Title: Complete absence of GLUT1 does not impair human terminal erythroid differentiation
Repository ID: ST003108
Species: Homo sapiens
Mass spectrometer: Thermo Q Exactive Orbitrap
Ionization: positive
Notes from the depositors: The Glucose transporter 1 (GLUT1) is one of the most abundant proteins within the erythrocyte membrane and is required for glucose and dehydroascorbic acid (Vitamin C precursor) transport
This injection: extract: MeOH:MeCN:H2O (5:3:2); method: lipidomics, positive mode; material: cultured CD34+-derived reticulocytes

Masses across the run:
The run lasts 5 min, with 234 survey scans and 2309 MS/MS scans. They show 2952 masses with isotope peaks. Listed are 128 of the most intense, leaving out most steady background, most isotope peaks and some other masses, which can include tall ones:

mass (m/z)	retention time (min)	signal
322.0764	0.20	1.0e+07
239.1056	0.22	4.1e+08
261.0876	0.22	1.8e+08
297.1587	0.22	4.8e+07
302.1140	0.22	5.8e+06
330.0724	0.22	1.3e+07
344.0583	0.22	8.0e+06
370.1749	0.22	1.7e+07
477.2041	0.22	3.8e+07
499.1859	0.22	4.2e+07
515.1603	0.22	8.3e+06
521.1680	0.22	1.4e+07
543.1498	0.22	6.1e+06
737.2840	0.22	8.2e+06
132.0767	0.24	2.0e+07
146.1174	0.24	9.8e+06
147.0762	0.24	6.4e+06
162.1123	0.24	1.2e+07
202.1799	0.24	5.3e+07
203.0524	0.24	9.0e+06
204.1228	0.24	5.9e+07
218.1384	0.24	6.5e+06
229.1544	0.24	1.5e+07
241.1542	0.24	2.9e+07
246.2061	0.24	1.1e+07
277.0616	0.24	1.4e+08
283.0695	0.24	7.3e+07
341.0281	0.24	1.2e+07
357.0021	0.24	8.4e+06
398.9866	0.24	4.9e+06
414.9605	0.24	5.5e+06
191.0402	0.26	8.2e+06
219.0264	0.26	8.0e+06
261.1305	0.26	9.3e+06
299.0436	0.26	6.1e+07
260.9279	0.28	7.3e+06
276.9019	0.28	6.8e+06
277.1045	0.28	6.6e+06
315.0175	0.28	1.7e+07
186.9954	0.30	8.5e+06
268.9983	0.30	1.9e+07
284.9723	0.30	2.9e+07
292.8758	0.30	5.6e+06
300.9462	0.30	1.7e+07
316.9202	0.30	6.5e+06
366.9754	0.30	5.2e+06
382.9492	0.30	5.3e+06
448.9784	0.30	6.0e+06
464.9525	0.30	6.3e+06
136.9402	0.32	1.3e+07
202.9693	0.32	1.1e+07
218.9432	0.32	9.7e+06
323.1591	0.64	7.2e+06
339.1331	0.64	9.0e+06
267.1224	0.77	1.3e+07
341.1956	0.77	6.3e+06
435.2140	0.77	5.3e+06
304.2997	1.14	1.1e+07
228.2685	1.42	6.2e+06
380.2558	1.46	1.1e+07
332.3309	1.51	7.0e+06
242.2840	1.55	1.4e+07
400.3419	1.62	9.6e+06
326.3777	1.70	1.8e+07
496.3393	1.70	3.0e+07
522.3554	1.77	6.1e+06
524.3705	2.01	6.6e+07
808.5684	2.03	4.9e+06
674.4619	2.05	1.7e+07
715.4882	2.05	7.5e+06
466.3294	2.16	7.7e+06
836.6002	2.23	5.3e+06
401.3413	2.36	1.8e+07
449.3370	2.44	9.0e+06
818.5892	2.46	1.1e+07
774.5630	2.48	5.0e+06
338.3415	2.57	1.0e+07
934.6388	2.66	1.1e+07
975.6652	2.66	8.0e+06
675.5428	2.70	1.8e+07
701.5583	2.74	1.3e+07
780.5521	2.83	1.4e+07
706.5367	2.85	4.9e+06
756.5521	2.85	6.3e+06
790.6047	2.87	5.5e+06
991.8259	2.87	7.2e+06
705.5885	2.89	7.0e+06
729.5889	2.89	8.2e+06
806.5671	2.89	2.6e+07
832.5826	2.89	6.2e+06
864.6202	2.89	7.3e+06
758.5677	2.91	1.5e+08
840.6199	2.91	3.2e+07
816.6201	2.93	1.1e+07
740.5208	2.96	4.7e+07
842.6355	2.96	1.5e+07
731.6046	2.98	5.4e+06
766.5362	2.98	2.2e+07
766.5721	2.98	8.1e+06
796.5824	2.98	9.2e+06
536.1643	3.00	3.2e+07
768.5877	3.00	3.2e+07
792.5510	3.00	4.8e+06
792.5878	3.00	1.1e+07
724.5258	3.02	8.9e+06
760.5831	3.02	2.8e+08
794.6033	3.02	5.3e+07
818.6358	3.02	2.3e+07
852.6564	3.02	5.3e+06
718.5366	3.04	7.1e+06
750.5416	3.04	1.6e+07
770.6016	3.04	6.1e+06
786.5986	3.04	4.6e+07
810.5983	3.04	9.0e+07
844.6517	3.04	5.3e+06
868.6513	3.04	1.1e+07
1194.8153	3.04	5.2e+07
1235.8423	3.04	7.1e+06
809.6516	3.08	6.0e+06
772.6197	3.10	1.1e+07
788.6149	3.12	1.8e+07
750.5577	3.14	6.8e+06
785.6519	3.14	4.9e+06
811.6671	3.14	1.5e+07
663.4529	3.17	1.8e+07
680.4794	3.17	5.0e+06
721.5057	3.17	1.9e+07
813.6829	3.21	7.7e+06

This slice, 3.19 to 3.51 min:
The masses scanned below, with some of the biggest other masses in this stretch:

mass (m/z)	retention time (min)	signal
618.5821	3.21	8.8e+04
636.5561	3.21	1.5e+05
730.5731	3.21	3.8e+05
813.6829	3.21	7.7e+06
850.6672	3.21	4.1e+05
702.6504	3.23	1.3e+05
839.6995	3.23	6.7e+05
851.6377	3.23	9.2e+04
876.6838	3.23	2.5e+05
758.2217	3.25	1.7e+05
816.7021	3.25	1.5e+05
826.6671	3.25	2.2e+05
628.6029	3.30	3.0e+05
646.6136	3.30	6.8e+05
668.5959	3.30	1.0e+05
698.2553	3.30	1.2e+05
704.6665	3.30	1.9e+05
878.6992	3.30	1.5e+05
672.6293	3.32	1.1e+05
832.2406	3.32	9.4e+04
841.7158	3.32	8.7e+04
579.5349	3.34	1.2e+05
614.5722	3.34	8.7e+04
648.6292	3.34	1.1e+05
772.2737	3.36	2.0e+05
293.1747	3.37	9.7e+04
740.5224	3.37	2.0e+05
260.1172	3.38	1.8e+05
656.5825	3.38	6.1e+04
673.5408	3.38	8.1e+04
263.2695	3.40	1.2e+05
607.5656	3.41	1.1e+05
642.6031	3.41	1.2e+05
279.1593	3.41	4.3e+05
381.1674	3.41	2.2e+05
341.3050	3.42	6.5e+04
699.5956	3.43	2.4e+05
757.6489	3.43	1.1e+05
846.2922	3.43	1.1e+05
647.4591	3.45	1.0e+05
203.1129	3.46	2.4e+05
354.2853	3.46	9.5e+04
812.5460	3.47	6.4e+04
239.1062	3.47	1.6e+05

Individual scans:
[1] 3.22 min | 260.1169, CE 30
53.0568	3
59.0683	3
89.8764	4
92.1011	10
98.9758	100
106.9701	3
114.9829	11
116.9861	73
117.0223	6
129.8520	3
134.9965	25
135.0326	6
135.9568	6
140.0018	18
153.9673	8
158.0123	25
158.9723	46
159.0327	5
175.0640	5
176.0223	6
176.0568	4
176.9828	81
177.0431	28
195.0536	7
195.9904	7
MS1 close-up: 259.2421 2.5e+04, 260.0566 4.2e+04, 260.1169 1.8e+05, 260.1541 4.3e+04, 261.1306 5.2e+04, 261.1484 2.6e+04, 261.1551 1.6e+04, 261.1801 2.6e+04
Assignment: Likely calcium adduct ion: CaC10H22NO4+.

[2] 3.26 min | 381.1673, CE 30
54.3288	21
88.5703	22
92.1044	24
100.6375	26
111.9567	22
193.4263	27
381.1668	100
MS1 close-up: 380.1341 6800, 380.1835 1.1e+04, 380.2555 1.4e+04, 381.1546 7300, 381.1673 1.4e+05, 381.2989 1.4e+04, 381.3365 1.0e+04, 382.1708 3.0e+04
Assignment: Ion formula C21H26NaO5+; adduct and structure open. This ion alone may not settle the call. Some main peaks are unassigned, so the spectrum may be mixed.

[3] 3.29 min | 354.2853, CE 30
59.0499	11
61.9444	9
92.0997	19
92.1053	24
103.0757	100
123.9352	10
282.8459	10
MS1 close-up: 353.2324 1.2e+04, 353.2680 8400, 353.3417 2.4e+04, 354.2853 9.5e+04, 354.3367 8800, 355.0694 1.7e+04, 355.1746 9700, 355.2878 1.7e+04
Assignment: Likely formula C17H36O6 ([M+NH4]+, ion C17H40NO6+). This scan alone may not settle the call.
Possible structures for C17H36O6 [M+NH4]+ (probability): CCCCOCCOCCOCOCCOCCOCCCC 38%; none of these 62%
Peak assignments: 103.0757: C5H11O2+; 59.0499: C3H7O+

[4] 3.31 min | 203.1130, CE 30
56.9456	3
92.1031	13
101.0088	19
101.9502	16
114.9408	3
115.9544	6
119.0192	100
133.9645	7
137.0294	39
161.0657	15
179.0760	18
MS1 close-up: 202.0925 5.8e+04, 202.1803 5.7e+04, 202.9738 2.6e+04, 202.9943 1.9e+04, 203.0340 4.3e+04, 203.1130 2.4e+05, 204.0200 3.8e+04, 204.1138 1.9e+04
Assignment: Likely magnesium adduct ion: MgC8H19O4+.

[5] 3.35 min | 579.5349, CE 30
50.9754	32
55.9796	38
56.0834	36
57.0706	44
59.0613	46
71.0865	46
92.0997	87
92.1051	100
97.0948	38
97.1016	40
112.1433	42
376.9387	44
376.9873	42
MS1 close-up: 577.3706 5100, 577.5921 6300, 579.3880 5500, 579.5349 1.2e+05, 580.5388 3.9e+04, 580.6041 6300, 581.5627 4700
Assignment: Ion formula probably C37H71O4+. This scan alone may not settle the call. Some main peaks are unassigned, so the spectrum may be mixed.

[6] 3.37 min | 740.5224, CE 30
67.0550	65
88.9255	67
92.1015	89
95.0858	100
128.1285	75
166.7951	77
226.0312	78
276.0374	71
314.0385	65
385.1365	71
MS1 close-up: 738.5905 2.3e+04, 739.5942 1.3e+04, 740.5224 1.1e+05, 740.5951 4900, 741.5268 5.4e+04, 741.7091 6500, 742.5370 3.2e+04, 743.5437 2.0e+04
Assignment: Ion formula probably C41H75NO8P+. Some main peaks are unassigned, so the spectrum may be mixed.

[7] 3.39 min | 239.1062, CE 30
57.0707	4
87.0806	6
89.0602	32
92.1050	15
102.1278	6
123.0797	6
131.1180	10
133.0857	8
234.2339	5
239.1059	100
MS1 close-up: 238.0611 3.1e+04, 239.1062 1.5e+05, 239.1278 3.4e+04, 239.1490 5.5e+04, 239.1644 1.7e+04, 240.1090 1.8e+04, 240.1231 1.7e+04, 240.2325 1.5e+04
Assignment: Tentatively 4-(2-Hydroxyethyl)-1-piperazineethanesulfonic acid, O=S(=O)(O)CCN1CCN(CCO)CC1 (C8H18N2O4S, [M+H]+). This scan alone may not settle the call. The spectrum may be mixed.
Possible structures for C8H18N2O4S [M+H]+ (probability): 4-(2-Hydroxyethyl)-1-piperazineethanesulfonic acid, O=S(=O)(O)CCN1CCN(CCO)CC1 51%; none of these 49%
Peak assignments: 239.1059: precursor; 133.0857: C6H13O3+; 131.1180: C6H15N2O+; 102.1278: C6H16N+; 89.0602: C4H9O2+; 87.0806: C5H11O+; 57.0707: C4H9+

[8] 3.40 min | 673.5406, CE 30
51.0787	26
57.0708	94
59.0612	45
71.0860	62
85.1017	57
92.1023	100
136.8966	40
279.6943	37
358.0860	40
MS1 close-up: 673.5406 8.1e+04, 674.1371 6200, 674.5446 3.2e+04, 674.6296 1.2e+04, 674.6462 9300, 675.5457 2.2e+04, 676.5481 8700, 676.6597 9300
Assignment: Ion formula probably C42H73O6+.

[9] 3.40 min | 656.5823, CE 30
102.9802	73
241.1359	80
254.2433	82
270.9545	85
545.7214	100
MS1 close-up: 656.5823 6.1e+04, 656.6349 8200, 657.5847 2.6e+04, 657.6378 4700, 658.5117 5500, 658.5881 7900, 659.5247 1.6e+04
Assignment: Ion formula probably C39H78NO6+. This scan alone may not settle the call. Some main peaks are unassigned, so the spectrum may be mixed.

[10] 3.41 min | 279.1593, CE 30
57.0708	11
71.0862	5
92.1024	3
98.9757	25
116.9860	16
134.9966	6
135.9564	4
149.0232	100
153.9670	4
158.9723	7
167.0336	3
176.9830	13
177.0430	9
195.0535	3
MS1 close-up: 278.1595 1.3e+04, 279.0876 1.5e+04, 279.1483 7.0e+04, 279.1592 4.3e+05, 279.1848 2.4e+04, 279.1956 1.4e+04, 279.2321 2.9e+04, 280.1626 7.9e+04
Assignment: Tentatively MEHP, CCCCC(CC)COC(=O)c1ccccc1C(=O)O (C16H22O4, [M+H]+). Class: Benzene and substituted derivatives.
Possible structures for C16H22O4 [M+H]+ (probability): MEHP, CCCCC(CC)COC(=O)c1ccccc1C(=O)O 55%; Dibutyl phthalate, CCCCOC(=O)c1ccccc1C(=O)OCCCC 8%; Octyl hydrogen phthalate, CCCCCCCCOC(=O)c1ccccc1C(=O)O 6%; Diisobutyl phthalate, CC(C)COC(=O)c1ccccc1C(=O)OCC(C)C 4%; none of these 27%
Peak assignments: 149.0232: C8H5O3+; 71.0862: C5H11+; 57.0708: C4H9+

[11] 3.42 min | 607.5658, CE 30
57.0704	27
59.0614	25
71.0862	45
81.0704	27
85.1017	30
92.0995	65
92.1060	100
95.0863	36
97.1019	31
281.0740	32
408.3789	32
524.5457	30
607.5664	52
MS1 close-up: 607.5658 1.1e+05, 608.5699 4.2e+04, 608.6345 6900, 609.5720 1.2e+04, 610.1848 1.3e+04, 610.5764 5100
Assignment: Ion formula probably C39H75O4+. Some main peaks are unassigned, so the spectrum may be mixed.

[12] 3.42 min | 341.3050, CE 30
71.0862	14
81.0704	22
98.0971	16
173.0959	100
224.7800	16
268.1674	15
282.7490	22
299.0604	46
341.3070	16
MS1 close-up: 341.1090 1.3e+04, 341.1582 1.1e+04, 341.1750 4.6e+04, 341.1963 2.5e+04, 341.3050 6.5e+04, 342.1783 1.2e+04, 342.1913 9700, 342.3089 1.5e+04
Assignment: Ion formula probably C21H41O3+. The spectrum may be mixed.

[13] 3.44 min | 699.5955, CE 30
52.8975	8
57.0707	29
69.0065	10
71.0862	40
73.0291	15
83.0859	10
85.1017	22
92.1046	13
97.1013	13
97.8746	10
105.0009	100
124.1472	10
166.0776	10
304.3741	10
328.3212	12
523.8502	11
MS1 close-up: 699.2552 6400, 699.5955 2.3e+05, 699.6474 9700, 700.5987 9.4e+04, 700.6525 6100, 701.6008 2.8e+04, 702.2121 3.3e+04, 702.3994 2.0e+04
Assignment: Likely formula C42H82O5S ([M+H]+, ion C42H83O5S+). This scan alone may not settle the call.
Peak assignments: 105.0009: C3H5O2S+; 97.1013: C7H13+; 85.1017: C6H13+; 83.0859: C6H11+; 73.0291: C3H5O2+; 71.0862: C5H11+; 57.0707: C4H9+

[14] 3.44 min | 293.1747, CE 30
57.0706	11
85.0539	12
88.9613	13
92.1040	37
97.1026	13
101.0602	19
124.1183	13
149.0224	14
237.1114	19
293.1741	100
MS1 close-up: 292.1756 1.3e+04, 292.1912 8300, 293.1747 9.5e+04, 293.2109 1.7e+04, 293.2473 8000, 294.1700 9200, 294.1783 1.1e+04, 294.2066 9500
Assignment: Ion formula probably C17H25O4+. This scan alone may not settle the call.

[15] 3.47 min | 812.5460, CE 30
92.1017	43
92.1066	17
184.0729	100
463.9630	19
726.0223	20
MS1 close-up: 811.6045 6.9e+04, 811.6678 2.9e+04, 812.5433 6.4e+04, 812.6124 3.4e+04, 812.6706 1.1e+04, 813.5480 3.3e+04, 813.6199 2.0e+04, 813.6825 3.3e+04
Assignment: Likely formula C44H78NO10P ([M+H]+, ion C44H79NO10P+). This scan alone may not settle the call.
Peak assignments: 184.0729: C5H15NO4P+

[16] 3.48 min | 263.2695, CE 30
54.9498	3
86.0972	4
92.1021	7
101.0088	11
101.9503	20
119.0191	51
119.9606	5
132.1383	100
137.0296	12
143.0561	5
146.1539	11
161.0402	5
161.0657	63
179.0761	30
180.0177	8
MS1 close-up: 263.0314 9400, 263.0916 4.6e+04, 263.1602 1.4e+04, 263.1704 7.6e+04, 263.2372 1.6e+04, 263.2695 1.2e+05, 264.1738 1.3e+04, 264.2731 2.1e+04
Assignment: Ion formula probably C14H35N2O2+. Some main peaks are unassigned, so the spectrum may be mixed. The spectrum may be mixed.

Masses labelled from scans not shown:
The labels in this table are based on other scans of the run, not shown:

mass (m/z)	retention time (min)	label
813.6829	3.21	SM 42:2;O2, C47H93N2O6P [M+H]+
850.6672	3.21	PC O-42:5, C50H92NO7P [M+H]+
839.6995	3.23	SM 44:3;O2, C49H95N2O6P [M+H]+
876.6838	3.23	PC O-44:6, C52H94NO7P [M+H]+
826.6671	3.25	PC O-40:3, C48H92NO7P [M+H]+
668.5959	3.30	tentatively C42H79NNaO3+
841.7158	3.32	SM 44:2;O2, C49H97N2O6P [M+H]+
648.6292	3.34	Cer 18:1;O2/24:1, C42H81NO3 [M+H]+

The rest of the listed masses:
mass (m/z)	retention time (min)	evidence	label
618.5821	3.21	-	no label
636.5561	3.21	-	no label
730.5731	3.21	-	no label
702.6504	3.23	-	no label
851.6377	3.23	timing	probably [M+K]+ of the molecule that gives 813.6829 (SM 42:2;O2)
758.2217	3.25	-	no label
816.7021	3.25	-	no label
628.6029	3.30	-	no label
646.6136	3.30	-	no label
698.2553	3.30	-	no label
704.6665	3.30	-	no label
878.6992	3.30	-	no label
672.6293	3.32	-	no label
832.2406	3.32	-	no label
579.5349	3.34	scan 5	tentatively C37H71O4+ (the spectrum may be mixed)
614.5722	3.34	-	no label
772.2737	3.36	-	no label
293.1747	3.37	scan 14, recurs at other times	tentatively C17H25O4+ (perhaps background, or a peak's tail)
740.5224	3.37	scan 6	tentatively C41H75NO8P+ (the spectrum may be mixed)
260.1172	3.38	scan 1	probably a calcium adduct ion
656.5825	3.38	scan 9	tentatively C39H78NO6+ (the spectrum may be mixed)
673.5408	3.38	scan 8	tentatively C42H73O6+
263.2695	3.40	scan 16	tentatively C14H35N2O2+ (the spectrum may be mixed)
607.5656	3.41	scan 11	tentatively C39H75O4+ (the spectrum may be mixed)
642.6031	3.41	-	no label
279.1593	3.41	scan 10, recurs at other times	tentatively MEHP, C16H22O4 [M+H]+, usually a lab contaminant (perhaps background, or a peak's tail)
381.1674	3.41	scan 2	probably C21H26NaO5+ (the spectrum may be mixed)
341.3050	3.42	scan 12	tentatively C21H41O3+ (the spectrum may be mixed)
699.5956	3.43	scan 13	probably C42H82O5S [M+H]+
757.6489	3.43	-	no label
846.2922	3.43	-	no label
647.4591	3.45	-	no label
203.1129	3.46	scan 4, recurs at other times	probably a magnesium adduct ion (perhaps background, or a peak's tail)
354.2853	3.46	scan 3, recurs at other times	probably C17H36O6 [M+NH4]+ (perhaps background, or a peak's tail)
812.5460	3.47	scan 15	probably C44H78NO10P [M+H]+
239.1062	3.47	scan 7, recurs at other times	tentatively 4-(2-Hydroxyethyl)-1-piperazineethanesulfonic acid, C8H18N2O4S [M+H]+ (the spectrum may be mixed), usually a lab contaminant (perhaps background, or a peak's tail)

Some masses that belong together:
- At 3.21 min, 2 masses probably come from one molecule, SM 42:2;O2 (C47H93N2O6P): 813.6829 [M+H]+ and 851.6377 [M+K]+.